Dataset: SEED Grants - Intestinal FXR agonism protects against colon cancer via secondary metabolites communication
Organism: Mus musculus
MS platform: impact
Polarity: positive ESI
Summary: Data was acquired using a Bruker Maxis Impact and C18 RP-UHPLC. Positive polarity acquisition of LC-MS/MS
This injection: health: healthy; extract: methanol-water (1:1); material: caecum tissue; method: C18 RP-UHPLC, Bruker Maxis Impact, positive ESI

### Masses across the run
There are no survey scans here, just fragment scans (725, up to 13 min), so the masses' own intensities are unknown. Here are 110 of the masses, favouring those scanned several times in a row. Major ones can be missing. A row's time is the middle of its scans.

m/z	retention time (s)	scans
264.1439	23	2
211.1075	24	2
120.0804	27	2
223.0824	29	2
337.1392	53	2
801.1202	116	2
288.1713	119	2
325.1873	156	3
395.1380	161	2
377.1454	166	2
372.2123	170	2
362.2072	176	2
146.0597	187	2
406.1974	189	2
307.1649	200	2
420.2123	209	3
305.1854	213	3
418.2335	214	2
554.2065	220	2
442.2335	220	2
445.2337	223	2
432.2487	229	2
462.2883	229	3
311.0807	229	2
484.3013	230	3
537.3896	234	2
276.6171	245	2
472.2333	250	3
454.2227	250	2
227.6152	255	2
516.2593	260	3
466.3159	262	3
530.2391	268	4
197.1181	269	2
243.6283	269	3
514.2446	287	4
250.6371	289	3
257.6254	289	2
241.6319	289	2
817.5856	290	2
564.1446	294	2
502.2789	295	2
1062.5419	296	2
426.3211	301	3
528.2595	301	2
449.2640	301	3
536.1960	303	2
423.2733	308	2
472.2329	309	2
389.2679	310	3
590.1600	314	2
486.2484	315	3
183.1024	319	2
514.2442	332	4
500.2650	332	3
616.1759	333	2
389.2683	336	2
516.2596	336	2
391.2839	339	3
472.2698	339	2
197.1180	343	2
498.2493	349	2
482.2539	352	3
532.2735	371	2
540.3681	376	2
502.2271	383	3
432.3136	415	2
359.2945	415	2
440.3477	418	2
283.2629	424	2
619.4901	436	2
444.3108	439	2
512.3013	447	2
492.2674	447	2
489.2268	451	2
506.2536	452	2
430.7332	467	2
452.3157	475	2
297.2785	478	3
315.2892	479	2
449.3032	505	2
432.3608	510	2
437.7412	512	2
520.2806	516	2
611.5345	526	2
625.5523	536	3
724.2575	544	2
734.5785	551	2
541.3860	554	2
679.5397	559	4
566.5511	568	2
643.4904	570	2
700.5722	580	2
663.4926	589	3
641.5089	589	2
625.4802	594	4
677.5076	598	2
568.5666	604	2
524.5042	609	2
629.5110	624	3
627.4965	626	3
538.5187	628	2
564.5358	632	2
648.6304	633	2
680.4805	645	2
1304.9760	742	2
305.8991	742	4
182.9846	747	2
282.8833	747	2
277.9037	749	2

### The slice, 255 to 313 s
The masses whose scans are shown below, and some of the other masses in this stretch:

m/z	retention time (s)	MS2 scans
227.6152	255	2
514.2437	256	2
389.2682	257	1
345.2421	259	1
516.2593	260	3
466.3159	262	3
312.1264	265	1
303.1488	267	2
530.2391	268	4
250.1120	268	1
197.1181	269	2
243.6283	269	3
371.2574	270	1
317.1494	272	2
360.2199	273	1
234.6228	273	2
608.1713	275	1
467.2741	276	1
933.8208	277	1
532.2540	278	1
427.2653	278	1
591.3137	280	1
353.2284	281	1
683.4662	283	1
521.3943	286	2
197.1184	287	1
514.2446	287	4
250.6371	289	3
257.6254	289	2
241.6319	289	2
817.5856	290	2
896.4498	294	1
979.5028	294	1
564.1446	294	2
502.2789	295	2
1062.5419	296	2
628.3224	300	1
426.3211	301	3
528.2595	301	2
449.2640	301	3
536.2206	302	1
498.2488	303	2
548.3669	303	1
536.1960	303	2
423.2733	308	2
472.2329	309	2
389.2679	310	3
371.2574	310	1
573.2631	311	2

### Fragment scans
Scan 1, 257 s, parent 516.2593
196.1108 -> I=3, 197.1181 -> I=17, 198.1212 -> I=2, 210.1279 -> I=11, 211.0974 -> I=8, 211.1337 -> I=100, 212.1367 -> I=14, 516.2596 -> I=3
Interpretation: Ion formula probably C28H38NO8+. This scan alone may not settle the call.

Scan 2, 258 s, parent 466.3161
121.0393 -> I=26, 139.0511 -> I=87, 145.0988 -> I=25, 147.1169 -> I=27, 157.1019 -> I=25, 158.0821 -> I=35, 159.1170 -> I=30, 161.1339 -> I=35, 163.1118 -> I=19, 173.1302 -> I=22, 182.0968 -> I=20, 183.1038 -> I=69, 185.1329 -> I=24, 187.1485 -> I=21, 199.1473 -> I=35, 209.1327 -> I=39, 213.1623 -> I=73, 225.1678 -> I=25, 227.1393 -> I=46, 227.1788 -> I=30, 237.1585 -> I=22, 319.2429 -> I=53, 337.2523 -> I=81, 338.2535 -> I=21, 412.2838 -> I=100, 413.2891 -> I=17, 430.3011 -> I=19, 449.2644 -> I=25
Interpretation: The ion is C26H44NO6+.

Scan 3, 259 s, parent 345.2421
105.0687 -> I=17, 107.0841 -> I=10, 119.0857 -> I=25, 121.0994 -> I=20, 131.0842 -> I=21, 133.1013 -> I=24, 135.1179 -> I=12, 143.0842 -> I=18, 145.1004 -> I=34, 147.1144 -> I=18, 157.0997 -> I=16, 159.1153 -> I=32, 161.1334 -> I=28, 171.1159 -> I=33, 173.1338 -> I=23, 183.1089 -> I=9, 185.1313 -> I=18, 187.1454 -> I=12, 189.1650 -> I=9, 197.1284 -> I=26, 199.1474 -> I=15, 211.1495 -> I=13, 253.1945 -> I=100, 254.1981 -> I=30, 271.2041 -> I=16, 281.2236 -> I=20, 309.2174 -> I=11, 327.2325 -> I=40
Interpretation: The ion is C22H33O3+. This scan alone may not settle the call.
Fragment ions: 105.0687 C8H9+; 119.0857 C9H11+; 131.0842 C10H11+; 133.1013 C10H13+; 143.0842 C11H11+; 145.1004 C11H13+; 171.1159 C13H15+; 185.1313 C14H17+; 199.1474 C15H19+; 253.1945 C19H25+ loss of C3H8O3; 271.2041 C19H27O+ loss of C3H6O2
Chance of each structure for C22H32O3 [M+H]+: 4% CC1C(=O)OC2CC3C4CCC5CC(=O)CCC5(C)C4CCC3(C)C21; 4% Ambiguanol, CC(=O)C12OC1(C)CC1C3CC=C4CC(O)CCC4(C)C3CCC12C; 3% Vespertilin, CC1C(=O)OC2CC3C4CC=C5CC(O)CCC5(C)C4CCC3(C)C21; 89% none of these

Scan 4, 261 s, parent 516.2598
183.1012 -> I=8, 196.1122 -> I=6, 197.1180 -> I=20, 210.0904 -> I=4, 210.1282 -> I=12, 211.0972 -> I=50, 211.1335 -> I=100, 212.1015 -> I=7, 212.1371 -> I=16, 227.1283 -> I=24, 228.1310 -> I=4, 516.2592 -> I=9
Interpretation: Ion formula probably C28H38NO8+. This scan alone may not settle the call.

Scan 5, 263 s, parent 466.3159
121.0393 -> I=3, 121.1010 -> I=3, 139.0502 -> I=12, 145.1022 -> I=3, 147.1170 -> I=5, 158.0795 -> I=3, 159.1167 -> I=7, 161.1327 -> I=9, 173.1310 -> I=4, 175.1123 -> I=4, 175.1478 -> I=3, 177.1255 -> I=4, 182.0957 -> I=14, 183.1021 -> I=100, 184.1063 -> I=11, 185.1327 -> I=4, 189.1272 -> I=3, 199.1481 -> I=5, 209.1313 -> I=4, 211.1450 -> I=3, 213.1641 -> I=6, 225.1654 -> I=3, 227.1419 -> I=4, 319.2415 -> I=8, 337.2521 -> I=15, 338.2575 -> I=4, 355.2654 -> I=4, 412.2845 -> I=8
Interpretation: Ion formula probably C26H44NO6+.

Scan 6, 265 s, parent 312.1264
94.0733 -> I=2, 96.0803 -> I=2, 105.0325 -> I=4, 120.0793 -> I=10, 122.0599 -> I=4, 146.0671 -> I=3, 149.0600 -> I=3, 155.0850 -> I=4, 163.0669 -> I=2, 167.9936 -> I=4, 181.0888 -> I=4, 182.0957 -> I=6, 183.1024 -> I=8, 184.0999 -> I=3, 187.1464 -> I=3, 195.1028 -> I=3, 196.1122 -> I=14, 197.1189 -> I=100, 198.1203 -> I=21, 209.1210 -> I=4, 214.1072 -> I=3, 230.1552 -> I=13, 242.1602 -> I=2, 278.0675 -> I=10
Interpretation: Candidate ion formulas, none certain: C15H22NO4S+ 0.29. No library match.

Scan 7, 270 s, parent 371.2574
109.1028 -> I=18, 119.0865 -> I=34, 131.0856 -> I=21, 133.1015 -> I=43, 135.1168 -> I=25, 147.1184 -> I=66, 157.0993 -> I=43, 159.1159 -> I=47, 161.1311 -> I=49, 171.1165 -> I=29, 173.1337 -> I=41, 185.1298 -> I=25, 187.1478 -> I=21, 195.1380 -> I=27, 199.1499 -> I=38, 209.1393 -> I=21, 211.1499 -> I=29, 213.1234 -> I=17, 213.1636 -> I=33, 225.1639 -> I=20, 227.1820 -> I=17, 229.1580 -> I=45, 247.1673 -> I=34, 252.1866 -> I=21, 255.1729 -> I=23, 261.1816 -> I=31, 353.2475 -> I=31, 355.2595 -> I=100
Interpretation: By mass alone: 171.1165 C13H15+, 159.1159 C12H15+, 135.1168 C10H15+, 131.0856 C10H11+. No formula scored well. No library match.

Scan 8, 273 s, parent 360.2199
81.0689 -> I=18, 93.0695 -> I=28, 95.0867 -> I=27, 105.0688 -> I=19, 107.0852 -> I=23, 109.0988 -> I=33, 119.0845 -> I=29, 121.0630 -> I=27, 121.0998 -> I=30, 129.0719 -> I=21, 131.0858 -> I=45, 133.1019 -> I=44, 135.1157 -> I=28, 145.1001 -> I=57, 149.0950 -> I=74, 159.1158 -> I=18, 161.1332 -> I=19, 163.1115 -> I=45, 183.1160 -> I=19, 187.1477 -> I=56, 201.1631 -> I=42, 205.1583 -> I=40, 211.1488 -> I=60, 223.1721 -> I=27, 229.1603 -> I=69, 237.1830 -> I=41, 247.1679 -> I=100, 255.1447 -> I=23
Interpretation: Ion formula probably C18H34NO4S+.
Fragment ions: 81.0689 C6H9+; 93.0695 C7H9+; 105.0688 C8H9+; 107.0852 C8H11+; 119.0845 C9H11+; 131.0858 C10H11+; 135.1157 C10H15+; 145.1001 C11H13+; 149.0950 C10H13O+; 159.1158 C12H15+; 163.1115 C11H15O+; 183.1160 C14H15+; 187.1477 C14H19+; 201.1631 C15H21+; 205.1583 C14H21O+; 247.1679 C16H23O2+

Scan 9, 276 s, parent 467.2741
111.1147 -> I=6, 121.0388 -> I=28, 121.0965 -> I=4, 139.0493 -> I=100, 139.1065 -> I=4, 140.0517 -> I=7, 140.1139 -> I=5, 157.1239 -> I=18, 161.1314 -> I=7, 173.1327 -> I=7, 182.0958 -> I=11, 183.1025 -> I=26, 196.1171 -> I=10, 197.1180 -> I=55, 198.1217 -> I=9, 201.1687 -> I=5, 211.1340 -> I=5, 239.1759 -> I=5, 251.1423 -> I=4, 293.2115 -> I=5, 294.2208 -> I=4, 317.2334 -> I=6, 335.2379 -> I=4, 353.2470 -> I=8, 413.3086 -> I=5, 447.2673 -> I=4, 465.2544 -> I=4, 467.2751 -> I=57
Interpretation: By mass alone: 173.1327 C13H17+, 161.1314 C12H17+, 139.0493 C6H7N2O2+. No formula scored well. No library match.

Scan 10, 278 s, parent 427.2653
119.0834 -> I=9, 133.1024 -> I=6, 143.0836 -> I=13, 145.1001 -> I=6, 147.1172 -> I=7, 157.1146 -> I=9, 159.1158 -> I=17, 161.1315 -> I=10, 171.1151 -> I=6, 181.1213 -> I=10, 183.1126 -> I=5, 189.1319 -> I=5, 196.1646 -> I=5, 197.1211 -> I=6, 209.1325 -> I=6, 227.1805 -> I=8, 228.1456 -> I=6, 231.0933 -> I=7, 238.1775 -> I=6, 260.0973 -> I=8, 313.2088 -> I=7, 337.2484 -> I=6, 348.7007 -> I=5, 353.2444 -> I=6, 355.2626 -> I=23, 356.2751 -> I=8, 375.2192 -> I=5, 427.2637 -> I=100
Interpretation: By mass alone: 161.1315 C12H17+, 159.1158 C12H15+. No formula scored well. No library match.

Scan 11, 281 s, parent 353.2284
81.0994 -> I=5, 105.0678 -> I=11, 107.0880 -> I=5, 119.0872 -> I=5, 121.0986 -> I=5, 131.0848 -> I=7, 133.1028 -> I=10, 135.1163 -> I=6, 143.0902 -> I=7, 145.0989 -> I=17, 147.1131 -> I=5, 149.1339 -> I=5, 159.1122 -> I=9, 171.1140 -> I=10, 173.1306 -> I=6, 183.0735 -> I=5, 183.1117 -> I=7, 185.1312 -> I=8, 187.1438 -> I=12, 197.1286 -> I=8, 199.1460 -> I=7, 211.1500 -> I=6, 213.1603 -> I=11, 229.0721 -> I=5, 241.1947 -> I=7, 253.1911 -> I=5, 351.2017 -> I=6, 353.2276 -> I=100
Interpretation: By mass alone: 159.1122 C7H15N2O2+, 135.1163 C10H15+, 131.0848 C10H11+. No formula scored well. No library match.

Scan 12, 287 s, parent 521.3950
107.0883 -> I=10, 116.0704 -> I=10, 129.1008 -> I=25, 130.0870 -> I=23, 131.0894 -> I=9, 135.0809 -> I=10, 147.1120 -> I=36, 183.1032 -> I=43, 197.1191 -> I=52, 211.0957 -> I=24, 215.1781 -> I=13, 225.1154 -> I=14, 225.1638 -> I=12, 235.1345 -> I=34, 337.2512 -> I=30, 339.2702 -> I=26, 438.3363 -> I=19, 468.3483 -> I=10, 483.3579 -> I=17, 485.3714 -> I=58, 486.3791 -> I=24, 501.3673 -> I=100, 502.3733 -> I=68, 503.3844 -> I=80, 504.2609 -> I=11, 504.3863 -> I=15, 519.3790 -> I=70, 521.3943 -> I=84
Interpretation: The ion is C30H53N2O5+. Likely class: Steroids and steroid derivatives.
Fragment ions: 116.0704 C5H10NO2+; 135.0809 C9H11O+; 147.1120 C6H15N2O2+; 183.1032 C13H13N+•; 197.1191 C14H15N+•; 211.0957 C11H15O4+; 215.1781 C16H23+; 225.1638 C17H21+; 235.1345 C17H17N+•; 438.3363 C29H44NO2+; 485.3714 C30H49N2O3+ loss of 2 H2O; 486.3791 C30H50N2O3+•; 502.3733 C30H50N2O4+•; 503.3844 C30H51N2O4+ loss of H2O; 521.3943 C30H53N2O5+ precursor

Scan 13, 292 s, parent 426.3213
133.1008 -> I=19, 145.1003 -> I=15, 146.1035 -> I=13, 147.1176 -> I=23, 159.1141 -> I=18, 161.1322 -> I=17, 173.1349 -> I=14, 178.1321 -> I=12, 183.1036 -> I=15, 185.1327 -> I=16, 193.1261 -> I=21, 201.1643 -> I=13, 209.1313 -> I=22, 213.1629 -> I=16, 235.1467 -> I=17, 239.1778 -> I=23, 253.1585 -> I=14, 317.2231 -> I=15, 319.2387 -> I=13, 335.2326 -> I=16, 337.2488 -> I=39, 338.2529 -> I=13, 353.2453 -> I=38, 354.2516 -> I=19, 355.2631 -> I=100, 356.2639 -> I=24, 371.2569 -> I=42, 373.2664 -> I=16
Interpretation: [M+NH4]+ of C24H40O5; probably cholic acid, CC(CCC(=O)O)C1CCC2C3C(O)CC4CC(O)CCC4(C)C3CC(O)C12C or a near isomer. Much of the strong signal is not assigned to this ion.

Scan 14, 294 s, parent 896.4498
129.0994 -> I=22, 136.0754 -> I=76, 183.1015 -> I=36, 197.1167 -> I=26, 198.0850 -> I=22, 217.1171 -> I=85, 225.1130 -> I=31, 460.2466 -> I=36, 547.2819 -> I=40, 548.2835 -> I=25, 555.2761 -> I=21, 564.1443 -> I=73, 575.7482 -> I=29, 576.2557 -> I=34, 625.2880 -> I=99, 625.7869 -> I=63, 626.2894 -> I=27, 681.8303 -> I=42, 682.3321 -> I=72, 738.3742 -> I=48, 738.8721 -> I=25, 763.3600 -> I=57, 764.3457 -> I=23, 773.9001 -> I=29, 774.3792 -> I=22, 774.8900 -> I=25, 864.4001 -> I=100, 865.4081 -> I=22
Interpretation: Precursor loses CH5N to 865.4081. By mass alone: 136.0754 C8H10NO+. Often a marker: 136.0754 (tyrosine immonium); isomers are possible. No formula scored well. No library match.

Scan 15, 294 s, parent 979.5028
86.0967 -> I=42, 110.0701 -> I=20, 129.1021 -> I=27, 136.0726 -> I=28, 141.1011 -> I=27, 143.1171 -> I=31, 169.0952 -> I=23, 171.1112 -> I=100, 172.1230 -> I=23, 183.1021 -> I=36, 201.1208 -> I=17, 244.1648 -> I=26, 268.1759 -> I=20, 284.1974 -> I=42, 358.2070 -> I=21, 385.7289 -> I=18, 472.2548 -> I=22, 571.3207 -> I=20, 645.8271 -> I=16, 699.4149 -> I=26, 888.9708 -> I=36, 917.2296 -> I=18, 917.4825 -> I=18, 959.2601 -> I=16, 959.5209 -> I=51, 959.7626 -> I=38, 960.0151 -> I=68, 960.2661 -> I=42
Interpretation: By mass alone: 129.1021 C6H13N2O+, 86.0967 C5H12N+. Often a marker: 86.0967 (leucine or isoleucine immonium); isomers are possible. No formula scored well. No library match.

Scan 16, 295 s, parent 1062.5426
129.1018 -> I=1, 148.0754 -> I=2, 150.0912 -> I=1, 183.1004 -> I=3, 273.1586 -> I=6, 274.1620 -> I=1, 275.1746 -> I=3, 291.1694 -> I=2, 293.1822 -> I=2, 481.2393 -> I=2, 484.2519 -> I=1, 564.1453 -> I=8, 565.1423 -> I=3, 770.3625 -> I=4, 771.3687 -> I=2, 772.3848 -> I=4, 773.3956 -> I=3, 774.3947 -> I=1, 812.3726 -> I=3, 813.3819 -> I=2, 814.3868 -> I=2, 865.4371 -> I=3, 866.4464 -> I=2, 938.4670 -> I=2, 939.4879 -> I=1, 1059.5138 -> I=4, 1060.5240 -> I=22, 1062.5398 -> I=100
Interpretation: By mass alone: 150.0912 C9H12NO+, 129.1018 C6H13N2O+. No formula scored well. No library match.

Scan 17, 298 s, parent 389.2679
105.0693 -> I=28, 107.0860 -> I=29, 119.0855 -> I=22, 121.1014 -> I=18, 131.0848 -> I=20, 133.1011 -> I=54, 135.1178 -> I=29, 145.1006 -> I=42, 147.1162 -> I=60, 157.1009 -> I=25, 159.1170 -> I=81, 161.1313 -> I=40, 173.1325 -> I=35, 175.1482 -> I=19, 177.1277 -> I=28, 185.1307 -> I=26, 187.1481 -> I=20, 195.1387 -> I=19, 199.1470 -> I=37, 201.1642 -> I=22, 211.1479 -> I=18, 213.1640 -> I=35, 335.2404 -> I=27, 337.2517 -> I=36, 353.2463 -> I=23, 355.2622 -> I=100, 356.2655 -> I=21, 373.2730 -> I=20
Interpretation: The ion is C24H37O4+. Likely class: Steroids and steroid derivatives.
Fragment ions: 105.0693 C8H9+; 107.0860 C8H11+; 119.0855 C9H11+; 121.1014 C9H13+; 131.0848 C10H11+; 133.1011 C10H13+; 145.1006 C11H13+; 147.1162 C11H15+; 157.1009 C12H13+; 159.1170 C12H15+; 161.1313 C12H17+; 173.1325 C13H17+; 175.1482 C13H19+; 177.1277 C12H17O+; 187.1481 C14H19+; 199.1470 C15H19+; 201.1642 C15H21+; 211.1479 C16H19+; 213.1640 C16H21+; 353.2463 C24H33O2+ loss of 2 H2O

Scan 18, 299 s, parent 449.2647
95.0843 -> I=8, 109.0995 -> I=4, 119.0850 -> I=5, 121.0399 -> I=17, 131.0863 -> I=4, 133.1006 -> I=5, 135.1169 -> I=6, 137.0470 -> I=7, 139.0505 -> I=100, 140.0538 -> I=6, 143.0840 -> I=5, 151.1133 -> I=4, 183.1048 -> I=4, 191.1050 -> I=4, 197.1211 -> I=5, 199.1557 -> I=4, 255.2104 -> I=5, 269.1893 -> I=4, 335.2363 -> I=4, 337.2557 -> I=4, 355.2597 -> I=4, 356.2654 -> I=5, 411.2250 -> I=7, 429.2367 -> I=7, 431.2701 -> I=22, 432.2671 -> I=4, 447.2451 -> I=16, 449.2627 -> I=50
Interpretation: By mass alone: 135.1169 C10H15+, 133.1006 C10H13+, 119.0850 C9H11+. No formula scored well. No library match.

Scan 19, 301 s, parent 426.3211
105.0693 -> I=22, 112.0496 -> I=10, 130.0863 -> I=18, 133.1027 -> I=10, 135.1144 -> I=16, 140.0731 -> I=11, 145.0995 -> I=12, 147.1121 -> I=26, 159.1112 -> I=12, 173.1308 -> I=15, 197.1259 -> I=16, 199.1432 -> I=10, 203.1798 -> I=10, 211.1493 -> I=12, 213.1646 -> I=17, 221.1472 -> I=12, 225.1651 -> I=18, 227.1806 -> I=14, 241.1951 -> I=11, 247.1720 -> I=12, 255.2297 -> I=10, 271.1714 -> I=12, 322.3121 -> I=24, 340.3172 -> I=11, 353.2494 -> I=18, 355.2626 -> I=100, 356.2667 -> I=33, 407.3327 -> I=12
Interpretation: [M+NH4]+ of C24H40O5; probably cholic acid, CC(CCC(=O)O)C1CCC2C3C(O)CC4CC(O)CCC4(C)C3CC(O)C12C or a near isomer.

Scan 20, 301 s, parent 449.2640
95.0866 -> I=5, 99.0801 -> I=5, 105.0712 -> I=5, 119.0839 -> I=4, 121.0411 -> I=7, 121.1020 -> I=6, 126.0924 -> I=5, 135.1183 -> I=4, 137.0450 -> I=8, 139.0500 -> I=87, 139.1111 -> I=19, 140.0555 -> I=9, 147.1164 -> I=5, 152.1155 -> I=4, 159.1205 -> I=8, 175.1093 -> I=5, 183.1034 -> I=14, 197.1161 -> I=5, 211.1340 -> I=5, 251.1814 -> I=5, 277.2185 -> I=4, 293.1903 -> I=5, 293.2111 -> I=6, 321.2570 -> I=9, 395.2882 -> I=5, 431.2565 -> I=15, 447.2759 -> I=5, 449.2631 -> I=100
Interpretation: By mass alone: 147.1164 C11H15+, 139.1111 C9H15O+, 139.0500 C6H7N2O2+, 99.0801 C6H11O+. No formula scored well. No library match.

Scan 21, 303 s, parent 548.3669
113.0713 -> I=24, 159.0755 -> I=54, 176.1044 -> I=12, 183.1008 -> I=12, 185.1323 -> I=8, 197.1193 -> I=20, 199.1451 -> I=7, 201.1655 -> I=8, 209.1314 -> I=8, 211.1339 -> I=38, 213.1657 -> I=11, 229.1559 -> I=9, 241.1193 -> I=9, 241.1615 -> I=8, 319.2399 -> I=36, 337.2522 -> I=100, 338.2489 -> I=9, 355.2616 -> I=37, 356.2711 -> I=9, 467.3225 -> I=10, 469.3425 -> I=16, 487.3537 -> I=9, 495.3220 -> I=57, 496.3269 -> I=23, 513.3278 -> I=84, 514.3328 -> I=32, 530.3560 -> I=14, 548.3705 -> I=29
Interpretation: Ion formula probably C30H50N3O6+. Likely class: Steroids and steroid derivatives.
Fragment ions: 113.0713 C5H9N2O+; 159.0755 C6H11N2O3+; 183.1008 C10H15O3+; 185.1323 C14H17+; 197.1193 C14H15N+•; 209.1314 C16H17+; 337.2522 C24H33O+; 355.2616 C24H35O2+; 467.3225 C26H45NO6+•; 469.3425 C29H45N2O3+ loss of CH5NO3; 487.3537 C29H47N2O4+ loss of CH3NO2; 495.3220 C30H43N2O4+ loss of 2 H2O + NH3; 530.3560 C30H48N3O5+ loss of H2O; 548.3705 C30H50N3O6+ precursor

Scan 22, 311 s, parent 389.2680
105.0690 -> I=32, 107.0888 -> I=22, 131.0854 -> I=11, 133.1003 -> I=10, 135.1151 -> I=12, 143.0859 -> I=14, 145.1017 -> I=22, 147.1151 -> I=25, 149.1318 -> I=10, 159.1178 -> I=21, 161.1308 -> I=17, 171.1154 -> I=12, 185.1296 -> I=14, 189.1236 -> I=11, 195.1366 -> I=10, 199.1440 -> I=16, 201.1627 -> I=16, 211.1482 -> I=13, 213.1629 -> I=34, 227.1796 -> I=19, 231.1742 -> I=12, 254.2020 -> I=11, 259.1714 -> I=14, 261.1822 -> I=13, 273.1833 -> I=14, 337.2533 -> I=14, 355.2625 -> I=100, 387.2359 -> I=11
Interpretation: The ion is C24H37O4+.

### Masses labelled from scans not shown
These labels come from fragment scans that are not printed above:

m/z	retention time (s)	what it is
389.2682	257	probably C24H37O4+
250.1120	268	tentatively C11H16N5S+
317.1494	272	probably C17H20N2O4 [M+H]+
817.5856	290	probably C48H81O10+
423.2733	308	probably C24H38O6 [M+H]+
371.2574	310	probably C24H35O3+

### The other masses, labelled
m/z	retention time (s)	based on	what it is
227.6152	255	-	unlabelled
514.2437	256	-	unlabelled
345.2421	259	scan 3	probably C22H33O3+
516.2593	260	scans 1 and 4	tentatively C28H38NO8+
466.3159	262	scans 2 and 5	probably C26H44NO6+
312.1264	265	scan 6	unlabelled
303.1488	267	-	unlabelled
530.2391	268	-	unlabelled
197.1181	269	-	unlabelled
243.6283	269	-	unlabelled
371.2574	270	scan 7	unlabelled
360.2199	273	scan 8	tentatively C18H34NO4S+
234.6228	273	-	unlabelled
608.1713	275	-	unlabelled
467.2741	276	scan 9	unlabelled
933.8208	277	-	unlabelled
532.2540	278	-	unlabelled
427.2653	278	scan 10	unlabelled
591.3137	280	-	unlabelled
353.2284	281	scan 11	unlabelled
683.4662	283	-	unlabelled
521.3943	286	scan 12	C30H53N2O5+
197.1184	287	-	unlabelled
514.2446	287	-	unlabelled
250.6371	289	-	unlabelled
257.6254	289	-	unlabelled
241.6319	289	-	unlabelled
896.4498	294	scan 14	unlabelled
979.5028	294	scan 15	unlabelled
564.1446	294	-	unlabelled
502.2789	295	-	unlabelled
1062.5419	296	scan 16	unlabelled
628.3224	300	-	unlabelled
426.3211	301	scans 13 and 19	likely cholic acid or an isomer, C24H40O5 [M+NH4]+ (the spectrum may be mixed)
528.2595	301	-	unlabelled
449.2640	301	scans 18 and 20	unlabelled
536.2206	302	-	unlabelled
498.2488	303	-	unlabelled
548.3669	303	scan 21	tentatively C30H50N3O6+
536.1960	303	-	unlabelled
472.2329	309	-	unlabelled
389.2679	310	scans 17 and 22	C24H37O4+
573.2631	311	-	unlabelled